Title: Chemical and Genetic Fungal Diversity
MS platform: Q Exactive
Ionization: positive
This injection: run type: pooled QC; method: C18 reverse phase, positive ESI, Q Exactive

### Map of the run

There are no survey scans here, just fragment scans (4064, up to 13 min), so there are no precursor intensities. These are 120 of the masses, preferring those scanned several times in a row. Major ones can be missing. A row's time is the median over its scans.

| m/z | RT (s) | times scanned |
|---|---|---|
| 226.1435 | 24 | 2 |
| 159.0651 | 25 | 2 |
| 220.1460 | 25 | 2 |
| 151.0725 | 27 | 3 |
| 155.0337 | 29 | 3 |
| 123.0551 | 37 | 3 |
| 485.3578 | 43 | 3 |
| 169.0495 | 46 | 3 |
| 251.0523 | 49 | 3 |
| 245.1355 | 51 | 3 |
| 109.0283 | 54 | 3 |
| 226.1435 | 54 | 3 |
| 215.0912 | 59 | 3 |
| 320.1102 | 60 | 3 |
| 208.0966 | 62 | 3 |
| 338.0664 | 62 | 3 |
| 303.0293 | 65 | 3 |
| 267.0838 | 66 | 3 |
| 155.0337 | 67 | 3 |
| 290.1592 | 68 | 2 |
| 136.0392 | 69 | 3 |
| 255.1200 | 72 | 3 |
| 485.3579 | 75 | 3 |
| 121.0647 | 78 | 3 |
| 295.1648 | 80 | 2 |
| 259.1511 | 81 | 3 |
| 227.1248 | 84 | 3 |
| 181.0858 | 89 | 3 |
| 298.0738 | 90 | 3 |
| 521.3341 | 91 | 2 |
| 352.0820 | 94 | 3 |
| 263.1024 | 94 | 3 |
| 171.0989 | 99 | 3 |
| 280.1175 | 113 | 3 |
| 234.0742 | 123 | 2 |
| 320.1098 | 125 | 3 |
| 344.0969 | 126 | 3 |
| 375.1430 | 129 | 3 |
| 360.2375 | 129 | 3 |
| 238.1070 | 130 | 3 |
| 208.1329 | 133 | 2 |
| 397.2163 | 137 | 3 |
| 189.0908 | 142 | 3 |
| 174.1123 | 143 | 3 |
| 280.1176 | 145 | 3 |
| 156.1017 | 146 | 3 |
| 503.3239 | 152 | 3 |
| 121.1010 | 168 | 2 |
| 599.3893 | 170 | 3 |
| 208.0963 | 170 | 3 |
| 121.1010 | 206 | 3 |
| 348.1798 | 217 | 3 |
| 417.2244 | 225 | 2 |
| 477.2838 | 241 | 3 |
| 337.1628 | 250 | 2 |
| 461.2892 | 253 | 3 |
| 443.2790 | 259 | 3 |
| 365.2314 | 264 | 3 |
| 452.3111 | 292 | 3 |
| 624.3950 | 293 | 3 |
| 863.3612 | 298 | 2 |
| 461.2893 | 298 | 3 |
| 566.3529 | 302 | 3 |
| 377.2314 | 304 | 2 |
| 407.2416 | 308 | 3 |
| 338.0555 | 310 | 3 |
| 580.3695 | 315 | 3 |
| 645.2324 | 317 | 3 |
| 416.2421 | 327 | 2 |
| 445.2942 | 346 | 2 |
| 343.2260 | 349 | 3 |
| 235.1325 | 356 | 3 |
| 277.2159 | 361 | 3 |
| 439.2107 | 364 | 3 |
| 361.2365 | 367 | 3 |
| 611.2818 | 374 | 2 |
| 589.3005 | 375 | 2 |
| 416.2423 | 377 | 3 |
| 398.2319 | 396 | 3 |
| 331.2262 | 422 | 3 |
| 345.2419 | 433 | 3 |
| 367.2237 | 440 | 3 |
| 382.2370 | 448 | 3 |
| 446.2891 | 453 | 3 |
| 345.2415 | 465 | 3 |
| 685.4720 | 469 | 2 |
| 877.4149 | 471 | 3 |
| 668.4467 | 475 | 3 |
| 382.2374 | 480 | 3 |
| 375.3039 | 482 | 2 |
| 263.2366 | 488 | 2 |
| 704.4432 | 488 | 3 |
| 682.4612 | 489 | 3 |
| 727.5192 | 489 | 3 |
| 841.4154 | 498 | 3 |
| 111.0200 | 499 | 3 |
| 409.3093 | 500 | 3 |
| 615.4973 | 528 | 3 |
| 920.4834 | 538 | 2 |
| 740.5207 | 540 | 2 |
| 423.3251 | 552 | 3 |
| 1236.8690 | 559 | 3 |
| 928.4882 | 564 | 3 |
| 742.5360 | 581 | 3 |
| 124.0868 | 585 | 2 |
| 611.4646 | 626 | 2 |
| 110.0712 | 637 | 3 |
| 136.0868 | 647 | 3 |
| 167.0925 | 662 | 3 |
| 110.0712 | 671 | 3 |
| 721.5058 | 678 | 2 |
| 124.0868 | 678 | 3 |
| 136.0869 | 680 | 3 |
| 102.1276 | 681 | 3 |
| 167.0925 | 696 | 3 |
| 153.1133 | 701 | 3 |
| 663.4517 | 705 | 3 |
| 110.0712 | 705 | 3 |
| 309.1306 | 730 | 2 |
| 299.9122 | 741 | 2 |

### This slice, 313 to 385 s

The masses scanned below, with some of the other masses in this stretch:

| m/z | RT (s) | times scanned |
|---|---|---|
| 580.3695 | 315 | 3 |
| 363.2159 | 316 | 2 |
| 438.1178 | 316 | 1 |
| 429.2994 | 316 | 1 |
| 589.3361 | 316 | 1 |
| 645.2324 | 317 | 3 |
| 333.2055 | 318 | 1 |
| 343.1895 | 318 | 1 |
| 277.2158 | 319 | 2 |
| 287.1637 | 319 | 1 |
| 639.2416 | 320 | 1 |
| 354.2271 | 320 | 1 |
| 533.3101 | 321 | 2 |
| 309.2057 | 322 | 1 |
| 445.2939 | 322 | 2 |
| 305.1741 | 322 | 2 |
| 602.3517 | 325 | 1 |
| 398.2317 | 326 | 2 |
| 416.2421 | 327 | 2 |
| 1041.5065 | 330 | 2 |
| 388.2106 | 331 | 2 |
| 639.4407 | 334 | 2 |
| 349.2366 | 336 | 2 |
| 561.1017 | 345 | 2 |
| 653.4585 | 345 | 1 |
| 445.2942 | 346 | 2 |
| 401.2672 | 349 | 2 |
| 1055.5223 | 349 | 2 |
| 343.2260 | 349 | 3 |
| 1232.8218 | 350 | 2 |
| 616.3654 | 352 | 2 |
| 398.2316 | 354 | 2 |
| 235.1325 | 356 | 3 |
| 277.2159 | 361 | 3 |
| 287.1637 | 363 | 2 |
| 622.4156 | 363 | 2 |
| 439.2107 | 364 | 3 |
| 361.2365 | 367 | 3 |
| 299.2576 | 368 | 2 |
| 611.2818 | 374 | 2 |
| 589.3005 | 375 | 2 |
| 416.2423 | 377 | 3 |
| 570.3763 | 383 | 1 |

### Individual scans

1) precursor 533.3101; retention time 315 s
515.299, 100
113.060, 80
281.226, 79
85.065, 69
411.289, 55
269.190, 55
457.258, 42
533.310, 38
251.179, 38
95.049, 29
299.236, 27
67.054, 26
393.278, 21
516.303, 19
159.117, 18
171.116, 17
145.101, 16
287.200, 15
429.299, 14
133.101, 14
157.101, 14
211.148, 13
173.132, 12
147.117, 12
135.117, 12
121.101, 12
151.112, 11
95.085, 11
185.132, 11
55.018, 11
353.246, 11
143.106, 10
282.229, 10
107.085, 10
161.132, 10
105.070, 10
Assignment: The ion is C30H45O8+.
Annotated peaks: 533.310 = precursor; 515.299 = C30H43O7+ loss of H2O; 457.258 = C27H37O6+ loss of C3H8O2; 429.299 = C27H41O4+ loss of C3H4O4; 411.289 = C27H39O3+ loss of C3H6O5; 393.278 = C27H37O2+ loss of C3H8O6; 353.246 = C24H33O2+ loss of C6H12O6; 299.236 = C21H31O+; 287.200 = C19H27O2+; 281.226 = C21H29+; 269.190 = C19H25O+; 251.179 = C19H23+; 211.148 = C16H19+; 185.132 = C14H17+; 173.132 = C13H17+; 171.116 = C13H15+; 161.132 = C12H17+; 159.117 = C12H15+; 157.101 = C12H13+; 151.112 = C10H15O+; 147.117 = C11H15+; 145.101 = C11H13+; 143.106 = C8H15O2+; 135.117 = C10H15+; 133.101 = C10H13+; 121.101 = C9H13+; 113.060 = C6H9O2+; 107.085 = C8H11+; 105.070 = C8H9+; 95.085 = C7H11+; 95.049 = C6H7O+; 85.065 = C5H9O+; 67.054 = C5H7+; 55.018 = C3H3O+

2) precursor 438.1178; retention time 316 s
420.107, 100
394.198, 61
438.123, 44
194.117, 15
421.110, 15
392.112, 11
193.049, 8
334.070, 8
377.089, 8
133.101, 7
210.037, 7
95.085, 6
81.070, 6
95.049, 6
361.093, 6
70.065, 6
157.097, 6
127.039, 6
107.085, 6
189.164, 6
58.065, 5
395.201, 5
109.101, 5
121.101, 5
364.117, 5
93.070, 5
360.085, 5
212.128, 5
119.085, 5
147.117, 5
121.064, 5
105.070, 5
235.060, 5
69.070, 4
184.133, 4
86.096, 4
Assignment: Likely formula C23H19NO8 ([M+H]+, ion C23H20NO8+).
Annotated peaks: 420.107 = C23H18NO7+ loss of H2O; 392.112 = C22H18NO6+ loss of CH2O2; 364.117 = C21H18NO5+ loss of C2H2O3; 360.085 = C21H14NO5+ loss of C2H6O3; 334.070 = C19H12NO5+ loss of C4H8O3; 235.060 = C12H11O5+; 193.049 = C10H9O4+; 133.101 = C10H13+; 127.039 = C6H7O3+; 121.101 = C9H13+; 121.064 = C8H9O+; 119.085 = C9H11+; 107.085 = C8H11+; 105.070 = C8H9+; 95.085 = C7H11+; 95.049 = C6H7O+; 93.070 = C7H9+; 81.070 = C6H9+; 70.065 = C4H8N+; 69.070 = C5H9+; 58.065 = C3H8N+

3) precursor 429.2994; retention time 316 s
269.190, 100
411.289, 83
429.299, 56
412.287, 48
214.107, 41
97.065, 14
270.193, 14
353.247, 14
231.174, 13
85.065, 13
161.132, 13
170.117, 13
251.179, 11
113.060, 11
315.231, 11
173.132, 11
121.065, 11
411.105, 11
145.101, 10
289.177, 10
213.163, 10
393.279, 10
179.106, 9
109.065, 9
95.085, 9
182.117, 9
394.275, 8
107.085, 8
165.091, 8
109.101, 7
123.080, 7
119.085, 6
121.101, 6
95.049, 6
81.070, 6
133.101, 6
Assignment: Likely formula C27H40O4 ([M+H]+, ion C27H41O4+). Likely class: Steroids and steroid derivatives.
Annotated peaks: 429.299 = precursor; 411.289 = C27H39O3+ loss of H2O; 393.279 = C27H37O2+ loss of 2 H2O; 353.247 = C24H33O2+ loss of C3H8O2; 315.231 = C21H31O2+ loss of C6H10O2; 269.190 = C19H25O+ loss of C8H16O3; 251.179 = C19H23+ loss of C8H18O4; 231.174 = C16H23O+ loss of C11H18O3; 213.163 = C16H21+; 179.106 = C11H15O2+; 173.132 = C13H17+; 165.091 = C10H13O2+; 161.132 = C12H17+; 145.101 = C11H13+; 133.101 = C10H13+; 123.080 = C8H11O+; 121.101 = C9H13+; 121.065 = C8H9O+; 119.085 = C9H11+; 113.060 = C6H9O2+; 109.101 = C8H13+; 109.065 = C7H9O+; 107.085 = C8H11+; 97.065 = C6H9O+; 95.085 = C7H11+; 95.049 = C6H7O+; 85.065 = C5H9O+; 81.070 = C6H9+
Structure candidates for C27H40O4 [M+H]+, most likely first: 0.06 CC1C2C(CC3C4CCC5=CC(=O)CCC5(C)C4CCC32C)OC12CCC(C)(CO)O2 (in silico); 0.04 CC1C2C(CC3C4CC=C5CC(=O)CCC5(C)C4CCC32C)OC12CCC(C)(O)CO2; 0.04 CC(CCC1OC2CC3C4CCC5=CC(=O)CCC5(C)C4CCC3(C)C2C1C)C(=O)O; 0.86 none of these

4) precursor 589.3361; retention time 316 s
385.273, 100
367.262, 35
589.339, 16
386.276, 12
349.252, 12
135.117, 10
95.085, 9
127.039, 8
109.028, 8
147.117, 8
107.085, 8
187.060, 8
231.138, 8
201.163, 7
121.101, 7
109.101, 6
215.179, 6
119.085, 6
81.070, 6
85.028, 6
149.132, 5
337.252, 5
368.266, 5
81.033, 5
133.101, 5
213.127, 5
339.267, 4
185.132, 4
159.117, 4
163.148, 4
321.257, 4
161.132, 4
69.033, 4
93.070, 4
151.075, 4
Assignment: Likely formula C33H48O9 ([M+H]+, ion C33H49O9+).
Annotated peaks: 589.339 = precursor; 385.273 = C25H37O3+; 367.262 = C25H35O2+; 349.252 = C25H33O+; 339.267 = C24H35O+; 337.252 = C24H33O+; 321.257 = C24H33+; 231.138 = C15H19O2+; 215.179 = C16H23+; 213.127 = C15H17O+; 201.163 = C15H21+; 187.060 = C8H11O5+; 185.132 = C14H17+; 163.148 = C12H19+; 161.132 = C12H17+; 159.117 = C12H15+; 151.075 = C9H11O2+; 149.132 = C11H17+; 147.117 = C11H15+; 135.117 = C10H15+; 133.101 = C10H13+; 127.039 = C6H7O3+; 121.101 = C9H13+; 119.085 = C9H11+; 109.101 = C8H13+; 109.028 = C6H5O2+; 107.085 = C8H11+; 95.085 = C7H11+; 93.070 = C7H9+; 85.028 = C4H5O2+; 81.070 = C6H9+; 81.033 = C5H5O+; 69.033 = C4H5O+

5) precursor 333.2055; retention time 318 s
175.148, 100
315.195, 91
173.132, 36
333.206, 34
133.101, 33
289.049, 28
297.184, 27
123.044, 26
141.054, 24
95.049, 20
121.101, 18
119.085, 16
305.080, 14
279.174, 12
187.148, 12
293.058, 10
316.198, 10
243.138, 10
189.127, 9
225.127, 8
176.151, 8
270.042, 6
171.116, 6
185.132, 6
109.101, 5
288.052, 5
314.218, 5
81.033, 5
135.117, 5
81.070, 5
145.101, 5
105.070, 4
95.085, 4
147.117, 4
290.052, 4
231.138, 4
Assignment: The ion is C20H29O4+.
Annotated peaks: 333.206 = precursor; 315.195 = C20H27O3+ loss of H2O; 297.184 = C20H25O2+ loss of 2 H2O; 279.174 = C20H23O+ loss of 3 H2O; 243.138 = C16H19O2+ loss of C4H10O2; 231.138 = C15H19O2+ loss of C5H10O2; 189.127 = C13H17O+ loss of C7H12O3; 187.148 = C14H19+ loss of C6H10O4; 185.132 = C14H17+ loss of C6H12O4; 175.148 = C13H19+ loss of C7H10O4; 173.132 = C13H17+ loss of C7H12O4; 171.116 = C13H15+ loss of C7H14O4; 147.117 = C11H15+ loss of C9H14O4; 145.101 = C11H13+ loss of C9H16O4; 141.054 = C7H9O3+ loss of C13H20O; 135.117 = C10H15+ loss of C10H14O4; 133.101 = C10H13+; 123.044 = C7H7O2+; 121.101 = C9H13+; 119.085 = C9H11+; 109.101 = C8H13+; 105.070 = C8H9+; 95.085 = C7H11+; 95.049 = C6H7O+; 81.070 = C6H9+; 81.033 = C5H5O+

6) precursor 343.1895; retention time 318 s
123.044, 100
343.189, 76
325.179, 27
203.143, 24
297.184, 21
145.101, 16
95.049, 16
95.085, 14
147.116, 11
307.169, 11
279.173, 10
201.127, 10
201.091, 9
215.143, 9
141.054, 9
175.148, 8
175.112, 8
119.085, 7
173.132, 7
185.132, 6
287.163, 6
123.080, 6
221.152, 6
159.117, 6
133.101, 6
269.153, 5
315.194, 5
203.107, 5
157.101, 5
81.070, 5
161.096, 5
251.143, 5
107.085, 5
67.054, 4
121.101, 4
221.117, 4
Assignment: The ion is C21H27O4+. Likely class: Prenol lipids.
Annotated peaks: 343.189 = precursor; 325.179 = C21H25O3+ loss of H2O; 315.194 = C20H27O3+ loss of CO; 307.169 = C21H23O2+ loss of 2 H2O; 297.184 = C20H25O2+ loss of CH2O2; 287.163 = C18H23O3+ loss of C3H4O; 279.173 = C20H23O+ loss of CH2O2 + H2O; 269.153 = C18H21O2+ loss of C3H6O2; 251.143 = C18H19O+ loss of C3H8O3; 221.152 = C14H21O2+ loss of C7H6O2; 221.117 = C13H17O3+ loss of C8H10O; 215.143 = C15H19O+ loss of C6H8O3; 203.143 = C14H19O+ loss of C7H8O3; 203.107 = C13H15O2+ loss of C8H12O2; 201.127 = C14H17O+ loss of C7H10O3; 201.091 = C13H13O2+ loss of C8H14O2; 185.132 = C14H17+ loss of C7H10O4; 175.148 = C13H19+ loss of C8H8O4; 175.112 = C12H15O+ loss of C9H12O3; 173.132 = C13H17+ loss of C8H10O4; 161.096 = C11H13O+ loss of C10H14O3; 159.117 = C12H15+ loss of C9H12O4; 157.101 = C12H13+ loss of C9H14O4; 147.116 = C11H15+ loss of C10H12O4; 145.101 = C11H13+ loss of C10H14O4; 141.054 = C7H9O3+; 133.101 = C10H13+; 123.080 = C8H11O+; 123.044 = C7H7O2+; 121.101 = C9H13+; 119.085 = C9H11+; 107.085 = C8H11+; 95.085 = C7H11+; 95.049 = C6H7O+; 81.070 = C6H9+; 67.054 = C5H7+

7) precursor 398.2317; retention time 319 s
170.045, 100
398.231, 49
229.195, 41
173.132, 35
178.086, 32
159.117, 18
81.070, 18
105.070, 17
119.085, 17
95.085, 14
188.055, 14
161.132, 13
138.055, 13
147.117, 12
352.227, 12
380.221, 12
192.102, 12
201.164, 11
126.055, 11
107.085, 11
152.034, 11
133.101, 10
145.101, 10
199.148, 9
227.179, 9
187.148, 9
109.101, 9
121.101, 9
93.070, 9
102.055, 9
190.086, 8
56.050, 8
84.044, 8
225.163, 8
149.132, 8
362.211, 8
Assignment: The ion is C24H32NO4+.
Annotated peaks: 398.231 = precursor; 380.221 = C24H30NO3+ loss of H2O; 362.211 = C24H28NO2+ loss of 2 H2O; 352.227 = C23H30NO2+ loss of CH2O2; 229.195 = C17H25+ loss of C7H7NO4; 227.179 = C17H23+ loss of C7H9NO4; 225.163 = C17H21+ loss of C7H11NO4; 201.164 = C15H21+ loss of C9H11NO4; 199.148 = C15H19+ loss of C9H13NO4; 192.102 = C11H14NO2+; 190.086 = C11H12NO2+; 187.148 = C14H19+; 178.086 = C10H12NO2+; 173.132 = C13H17+; 170.045 = C7H8NO4+; 161.132 = C12H17+; 159.117 = C12H15+; 152.034 = C7H6NO3+; 149.132 = C11H17+; 147.117 = C11H15+; 145.101 = C11H13+; 138.055 = C7H8NO2+; 133.101 = C10H13+; 126.055 = C6H8NO2+; 121.101 = C9H13+; 119.085 = C9H11+; 109.101 = C8H13+; 107.085 = C8H11+; 105.070 = C8H9+; 102.055 = C4H8NO2+; 95.085 = C7H11+; 93.070 = C7H9+; 84.044 = C4H6NO+; 81.070 = C6H9+; 56.050 = C3H6N+

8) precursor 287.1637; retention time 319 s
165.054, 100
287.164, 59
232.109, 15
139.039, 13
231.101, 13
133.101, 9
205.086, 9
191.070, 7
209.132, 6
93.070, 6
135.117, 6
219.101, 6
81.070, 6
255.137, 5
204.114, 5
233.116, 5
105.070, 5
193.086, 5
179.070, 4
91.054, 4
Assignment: The ion is C18H23O3+.
Annotated peaks: 287.164 = precursor; 255.137 = C17H19O2+ loss of CH4O; 233.116 = C14H17O3+ loss of C4H6; 232.109 = C14H16O3+•; 231.101 = C14H15O3+ loss of C4H8; 219.101 = C13H15O3+ loss of C5H8; 209.132 = C16H17+ loss of C2H6O3; 205.086 = C12H13O3+ loss of C6H10; 193.086 = C11H13O3+ loss of C7H10; 191.070 = C11H11O3+ loss of C7H12; 179.070 = C10H11O3+ loss of C8H12; 165.054 = C9H9O3+ loss of C9H14; 139.039 = C7H7O3+ loss of C11H16; 135.117 = C10H15+ loss of C8H8O3; 133.101 = C10H13+ loss of C8H10O3; 105.070 = C8H9+ loss of C10H14O3; 93.070 = C7H9+ loss of C11H14O3; 91.054 = C7H7+ loss of C11H16O3; 81.070 = C6H9+

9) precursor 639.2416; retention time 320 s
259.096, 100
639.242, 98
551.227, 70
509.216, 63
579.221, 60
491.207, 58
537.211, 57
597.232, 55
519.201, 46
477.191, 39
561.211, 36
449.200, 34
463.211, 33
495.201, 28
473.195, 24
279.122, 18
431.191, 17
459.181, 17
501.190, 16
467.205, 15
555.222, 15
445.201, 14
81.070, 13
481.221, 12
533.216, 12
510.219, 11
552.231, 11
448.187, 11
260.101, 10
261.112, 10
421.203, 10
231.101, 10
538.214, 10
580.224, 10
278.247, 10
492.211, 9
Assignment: [M+H]+ of C34H38O12; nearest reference CC(=O)OC1(C)C(=O)C2=COC3(C=C2C(=C2C(=O)C(C)(OC(C)=O)C(=O)C4=COC5(CCCC(C)O5)CC42)C1=O)CCCC(C)O3, or a close isomer.
Annotated peaks: 639.242 = precursor; 597.232 = C32H37O11+ loss of C2H2O; 579.221 = C32H35O10+ loss of C2H4O2; 561.211 = C32H33O9+ loss of C2H6O3; 555.222 = C30H35O10+ loss of C4H4O2; 551.227 = C31H35O9+ loss of C3H4O3; 537.211 = C30H33O9+ loss of C4H6O3; 519.201 = C30H31O8+ loss of C4H8O4; 509.216 = C29H33O8+ loss of C5H6O4; 501.190 = C30H29O7+ loss of C4H10O5; 495.201 = C28H31O8+ loss of C6H8O4; 491.207 = C29H31O7+ loss of C5H8O5; 477.191 = C28H29O7+ loss of C6H10O5; 473.195 = C29H29O6+ loss of C5H10O6; 467.205 = C27H31O7+ loss of C7H8O5; 463.211 = C28H31O6+ loss of C6H8O6; 459.181 = C28H27O6+ loss of C6H12O6; 448.187 = C27H28O6+•; 431.191 = C20H31O10+; 261.112 = C15H17O4+; 259.096 = C15H15O4+; 231.101 = C14H15O3+; 81.070 = C6H9+

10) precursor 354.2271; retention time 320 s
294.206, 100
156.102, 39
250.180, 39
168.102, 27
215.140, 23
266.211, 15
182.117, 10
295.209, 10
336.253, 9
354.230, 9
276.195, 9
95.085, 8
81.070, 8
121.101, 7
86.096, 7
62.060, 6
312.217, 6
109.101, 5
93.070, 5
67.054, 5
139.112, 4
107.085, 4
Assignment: Likely formula C19H31NO5 ([M+H]+, ion C19H32NO5+).
Annotated peaks: 354.230 = precursor; 312.217 = C17H30NO4+ loss of C2H2O; 294.206 = C17H28NO3+ loss of C2H4O2; 276.195 = C17H26NO2+ loss of C2H6O3; 266.211 = C16H28NO2+ loss of C3H4O3; 250.180 = C15H24NO2+ loss of C4H8O3; 182.117 = C10H16NO2+ loss of C9H16O3; 168.102 = C9H14NO2+ loss of C10H18O3; 156.102 = C8H14NO2+ loss of C11H18O3; 139.112 = C9H15O+; 121.101 = C9H13+; 109.101 = C8H13+; 107.085 = C8H11+; 95.085 = C7H11+; 93.070 = C7H9+; 86.096 = C5H12N+; 81.070 = C6H9+; 67.054 = C5H7+; 62.060 = C2H8NO+

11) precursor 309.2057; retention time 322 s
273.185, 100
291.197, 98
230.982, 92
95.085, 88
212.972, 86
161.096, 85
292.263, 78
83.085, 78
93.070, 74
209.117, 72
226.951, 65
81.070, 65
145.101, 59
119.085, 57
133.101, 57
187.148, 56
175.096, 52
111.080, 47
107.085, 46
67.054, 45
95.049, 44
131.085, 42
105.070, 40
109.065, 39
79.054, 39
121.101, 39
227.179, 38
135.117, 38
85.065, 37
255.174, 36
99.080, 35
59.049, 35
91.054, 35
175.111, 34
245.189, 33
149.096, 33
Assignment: The ion is C18H29O4+.
Annotated peaks: 273.185 = C18H25O2+ loss of 2 H2O; 255.174 = C18H23O+ loss of 3 H2O; 245.189 = C17H25O+ loss of CH2O2 + H2O; 227.179 = C17H23+; 209.117 = C12H17O3+ loss of C6H12O; 187.148 = C14H19+ loss of C4H10O4; 175.111 = C12H15O+ loss of C6H14O3; 175.096 = C8H15O4+ loss of C10H14; 161.096 = C11H13O+ loss of C7H16O3; 149.096 = C10H13O+ loss of C8H16O3; 145.101 = C11H13+ loss of C7H16O4; 135.117 = C10H15+ loss of C8H14O4; 133.101 = C10H13+ loss of C8H16O4; 131.085 = C10H11+ loss of C8H18O4; 121.101 = C9H13+ loss of C9H16O4; 119.085 = C9H11+ loss of C9H18O4; 111.080 = C7H11O+ loss of C11H18O3; 109.065 = C7H9O+; 107.085 = C8H11+; 105.070 = C8H9+; 99.080 = C6H11O+; 95.085 = C7H11+; 95.049 = C6H7O+; 93.070 = C7H9+; 91.054 = C7H7+; 85.065 = C5H9O+; 83.085 = C6H11+; 81.070 = C6H9+; 79.054 = C6H7+; 67.054 = C5H7+; 59.049 = C3H7O+

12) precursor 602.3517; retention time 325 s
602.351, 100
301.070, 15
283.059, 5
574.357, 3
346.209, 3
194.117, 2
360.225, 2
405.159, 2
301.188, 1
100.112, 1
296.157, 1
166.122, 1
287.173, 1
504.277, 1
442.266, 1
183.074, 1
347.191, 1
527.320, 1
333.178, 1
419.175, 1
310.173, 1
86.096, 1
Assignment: Likely formula C29H49N5O7 ([M+Na]+, ion C29H49N5NaO7+). Likely class: Peptidomimetics.
Annotated peaks: 602.351 = precursor; 574.357 = C28H49N5NaO6+ loss of CO; 527.320 = C27H44N4NaO5+ loss of C2H5NO2; 504.277 = C23H39N5NaO6+ loss of C6H10O; 360.225 = C18H31N3NaO3+; 333.178 = C16H26N2NaO4+; 296.157 = C12H23N3NaO4+; 287.173 = C15H24N2NaO2+; 194.117 = C11H16NO2+; 183.074 = C6H12N2NaO3+; 166.122 = C10H16NO+; 100.112 = C6H14N+; 86.096 = C5H12N+

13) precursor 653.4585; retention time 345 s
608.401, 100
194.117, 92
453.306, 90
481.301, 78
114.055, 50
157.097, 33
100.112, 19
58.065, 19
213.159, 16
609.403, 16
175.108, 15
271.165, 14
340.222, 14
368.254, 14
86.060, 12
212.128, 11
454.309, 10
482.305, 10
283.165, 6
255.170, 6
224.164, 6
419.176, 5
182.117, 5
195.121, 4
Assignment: Tentative composition C33H61N6O7+.
Annotated peaks: 608.401 = C31H54N5O7+ loss of C2H7N; 481.301 = C24H41N4O6+ loss of C9H20N2O; 453.306 = C23H41N4O5+; 368.254 = C19H34N3O4+; 340.222 = C17H30N3O4+; 283.165 = C14H23N2O4+; 271.165 = C13H23N2O4+; 255.170 = C13H23N2O3+; 224.164 = C13H22NO2+; 213.159 = C11H21N2O2+; 212.128 = C11H18NO3+; 194.117 = C11H16NO2+; 182.117 = C10H16NO2+; 175.108 = C7H15N2O3+; 157.097 = C7H13N2O2+; 114.055 = C5H8NO2+; 100.112 = C6H14N+; 86.060 = C4H8NO+; 58.065 = C3H8N+

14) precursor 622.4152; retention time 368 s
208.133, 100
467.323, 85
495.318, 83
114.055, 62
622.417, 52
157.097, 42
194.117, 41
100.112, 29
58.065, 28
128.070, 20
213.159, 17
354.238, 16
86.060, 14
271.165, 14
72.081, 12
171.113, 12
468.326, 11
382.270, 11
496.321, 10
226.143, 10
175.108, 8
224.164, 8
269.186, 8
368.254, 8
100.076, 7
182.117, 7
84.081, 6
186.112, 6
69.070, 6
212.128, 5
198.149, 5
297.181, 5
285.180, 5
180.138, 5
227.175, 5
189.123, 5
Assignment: [M+H]+ of C32H55N5O7; a weak lead is Homodestcardin, CCC(C)C1NC(=O)C2C(C)CCN2C(=O)C(CC(C)C)OC(=O)CCNC(=O)C(C)N(C)C(=O)C(C(C)CC)N(C)C1=O or something close to it. Likely class: Peptidomimetics.
Annotated peaks: 622.417 = precursor; 495.318 = C25H43N4O6+ loss of C7H13NO; 467.323 = C24H43N4O5+ loss of C8H13NO2; 382.270 = C20H36N3O4+; 368.254 = C19H34N3O4+; 354.238 = C18H32N3O4+; 297.181 = C15H25N2O4+; 285.180 = C14H25N2O4+; 271.165 = C13H23N2O4+; 269.186 = C14H25N2O3+; 227.175 = C12H23N2O2+; 226.143 = C12H20NO3+; 224.164 = C13H22NO2+; 213.159 = C11H21N2O2+; 212.128 = C11H18NO3+; 208.133 = C12H18NO2+; 198.149 = C11H20NO2+; 194.117 = C11H16NO2+; 189.123 = C8H17N2O3+; 186.112 = C9H16NO3+; 182.117 = C10H16NO2+; 180.138 = C11H18NO+; 175.108 = C7H15N2O3+; 171.113 = C8H15N2O2+; 157.097 = C7H13N2O2+; 128.070 = C6H10NO2+; 114.055 = C5H8NO2+; 100.112 = C6H14N+; 100.076 = C5H10NO+; 86.060 = C4H8NO+; 84.081 = C5H10N+; 72.081 = C4H10N+; 69.070 = C5H9+; 58.065 = C3H8N+
Structure candidates for C32H55N5O7 [M+H]+, most likely first: 0.38 Homodestcardin, CCC(C)C1NC(=O)C2C(C)CCN2C(=O)C(CC(C)C)OC(=O)CCNC(=O)C(C)N(C)C(=O)C(C(C)CC)N(C)C1=O; 0.06 CCC(C)C1C(=O)N(C)C(C)C(=O)NCCC(=O)OC(CC(C)C)C(=O)N2CCCC2C(=O)NC(C)(C(C)CC)C(=O)N1C; 0.03 CCC(C)C1NC(=O)C2C(C)CCN2C(=O)C(C(C)CC)OC(=O)CCNC(=O)C(C)N(C)C(=O)C(C(C)CC)N(C)C1=O (in silico); 0.53 none of these

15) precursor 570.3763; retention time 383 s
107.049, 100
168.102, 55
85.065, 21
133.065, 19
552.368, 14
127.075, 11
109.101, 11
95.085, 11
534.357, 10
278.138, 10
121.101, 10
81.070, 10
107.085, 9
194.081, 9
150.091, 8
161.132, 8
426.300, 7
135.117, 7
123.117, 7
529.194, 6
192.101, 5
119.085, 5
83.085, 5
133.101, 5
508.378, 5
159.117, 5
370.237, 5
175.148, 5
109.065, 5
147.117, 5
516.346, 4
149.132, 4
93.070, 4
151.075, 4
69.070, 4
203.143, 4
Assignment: Likely formula C34H51NO6 ([M+H]+, ion C34H52NO6+).
Annotated peaks: 552.368 = C34H50NO5+ loss of H2O; 534.357 = C34H48NO4+ loss of 2 H2O; 516.346 = C34H46NO3+ loss of 3 H2O; 508.378 = C33H50NO3+ loss of CH2O3; 426.300 = C27H40NO3+ loss of C7H12O3; 370.237 = C23H32NO3+; 278.138 = C15H20NO4+; 203.143 = C14H19O+; 194.081 = C10H12NO3+; 192.101 = C11H14NO2+; 175.148 = C13H19+; 168.102 = C9H14NO2+; 161.132 = C12H17+; 159.117 = C12H15+; 151.075 = C9H11O2+; 150.091 = C9H12NO+; 149.132 = C11H17+; 147.117 = C11H15+; 135.117 = C10H15+; 133.101 = C10H13+; 133.065 = C9H9O+; 127.075 = C7H11O2+; 123.117 = C9H15+; 121.101 = C9H13+; 119.085 = C9H11+; 109.101 = C8H13+; 109.065 = C7H9O+; 107.085 = C8H11+; 107.049 = C7H7O+; 95.085 = C7H11+; 93.070 = C7H9+; 85.065 = C5H9O+; 83.085 = C6H11+; 81.070 = C6H9+; 69.070 = C5H9+

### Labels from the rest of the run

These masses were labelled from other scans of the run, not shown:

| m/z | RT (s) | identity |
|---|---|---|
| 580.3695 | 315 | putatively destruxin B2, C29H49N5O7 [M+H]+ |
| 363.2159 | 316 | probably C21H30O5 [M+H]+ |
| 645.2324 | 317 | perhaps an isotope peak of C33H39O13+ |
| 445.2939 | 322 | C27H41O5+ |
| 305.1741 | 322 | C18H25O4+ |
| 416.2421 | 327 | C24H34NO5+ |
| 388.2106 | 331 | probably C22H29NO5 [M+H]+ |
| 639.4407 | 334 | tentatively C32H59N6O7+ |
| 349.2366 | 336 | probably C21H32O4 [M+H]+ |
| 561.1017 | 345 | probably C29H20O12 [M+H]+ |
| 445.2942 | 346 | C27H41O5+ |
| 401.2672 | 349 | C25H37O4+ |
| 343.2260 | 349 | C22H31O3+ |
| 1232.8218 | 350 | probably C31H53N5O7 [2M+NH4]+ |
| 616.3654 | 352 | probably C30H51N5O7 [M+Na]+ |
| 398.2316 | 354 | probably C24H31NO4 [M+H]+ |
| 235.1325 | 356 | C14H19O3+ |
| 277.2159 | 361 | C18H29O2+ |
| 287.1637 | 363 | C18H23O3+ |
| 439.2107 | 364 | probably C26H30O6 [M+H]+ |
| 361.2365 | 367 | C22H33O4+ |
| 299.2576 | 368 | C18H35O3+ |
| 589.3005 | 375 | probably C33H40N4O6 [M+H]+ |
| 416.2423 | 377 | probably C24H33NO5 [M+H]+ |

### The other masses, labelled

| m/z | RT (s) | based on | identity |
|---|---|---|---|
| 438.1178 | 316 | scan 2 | probably C23H19NO8 [M+H]+ |
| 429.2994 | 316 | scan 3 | probably C27H40O4 [M+H]+ |
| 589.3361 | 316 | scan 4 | probably C33H48O9 [M+H]+ |
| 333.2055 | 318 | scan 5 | C20H29O4+ |
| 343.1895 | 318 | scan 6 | C21H27O4+ |
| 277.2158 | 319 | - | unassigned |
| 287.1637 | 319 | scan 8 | C18H23O3+ |
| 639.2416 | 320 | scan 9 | tentatively CC(=O)OC1(C)C(=O)C2=COC3(C=C2C(=C2C(=O)C(C)(OC(C)=O)C(=O)C4=COC5(CCCC(C)O5)CC42)C1=O)CCCC(C)O3 or an isomer, C34H38O12 [M+H]+ |
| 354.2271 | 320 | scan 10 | probably C19H31NO5 [M+H]+ |
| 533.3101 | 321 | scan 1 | C30H45O8+ |
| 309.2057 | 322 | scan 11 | C18H29O4+ |
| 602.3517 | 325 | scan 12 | probably C29H49N5O7 [M+Na]+ |
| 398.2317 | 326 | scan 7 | C24H32NO4+ |
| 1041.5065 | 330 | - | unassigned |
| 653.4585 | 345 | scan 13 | tentatively C33H61N6O7+ |
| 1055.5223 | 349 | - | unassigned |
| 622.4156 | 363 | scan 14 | tentatively Homodestcardin or an isomer, C32H55N5O7 [M+H]+ |
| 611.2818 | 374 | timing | probably [M+Na]+ of the molecule that gives 589.3005 (C33H40N4O6) |
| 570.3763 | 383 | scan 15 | probably C34H51NO6 [M+H]+ |

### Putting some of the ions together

- At 375 s, 2 masses probably come from one molecule, C33H40N4O6: 589.3005 [M+H]+ and 611.2818 [M+Na]+.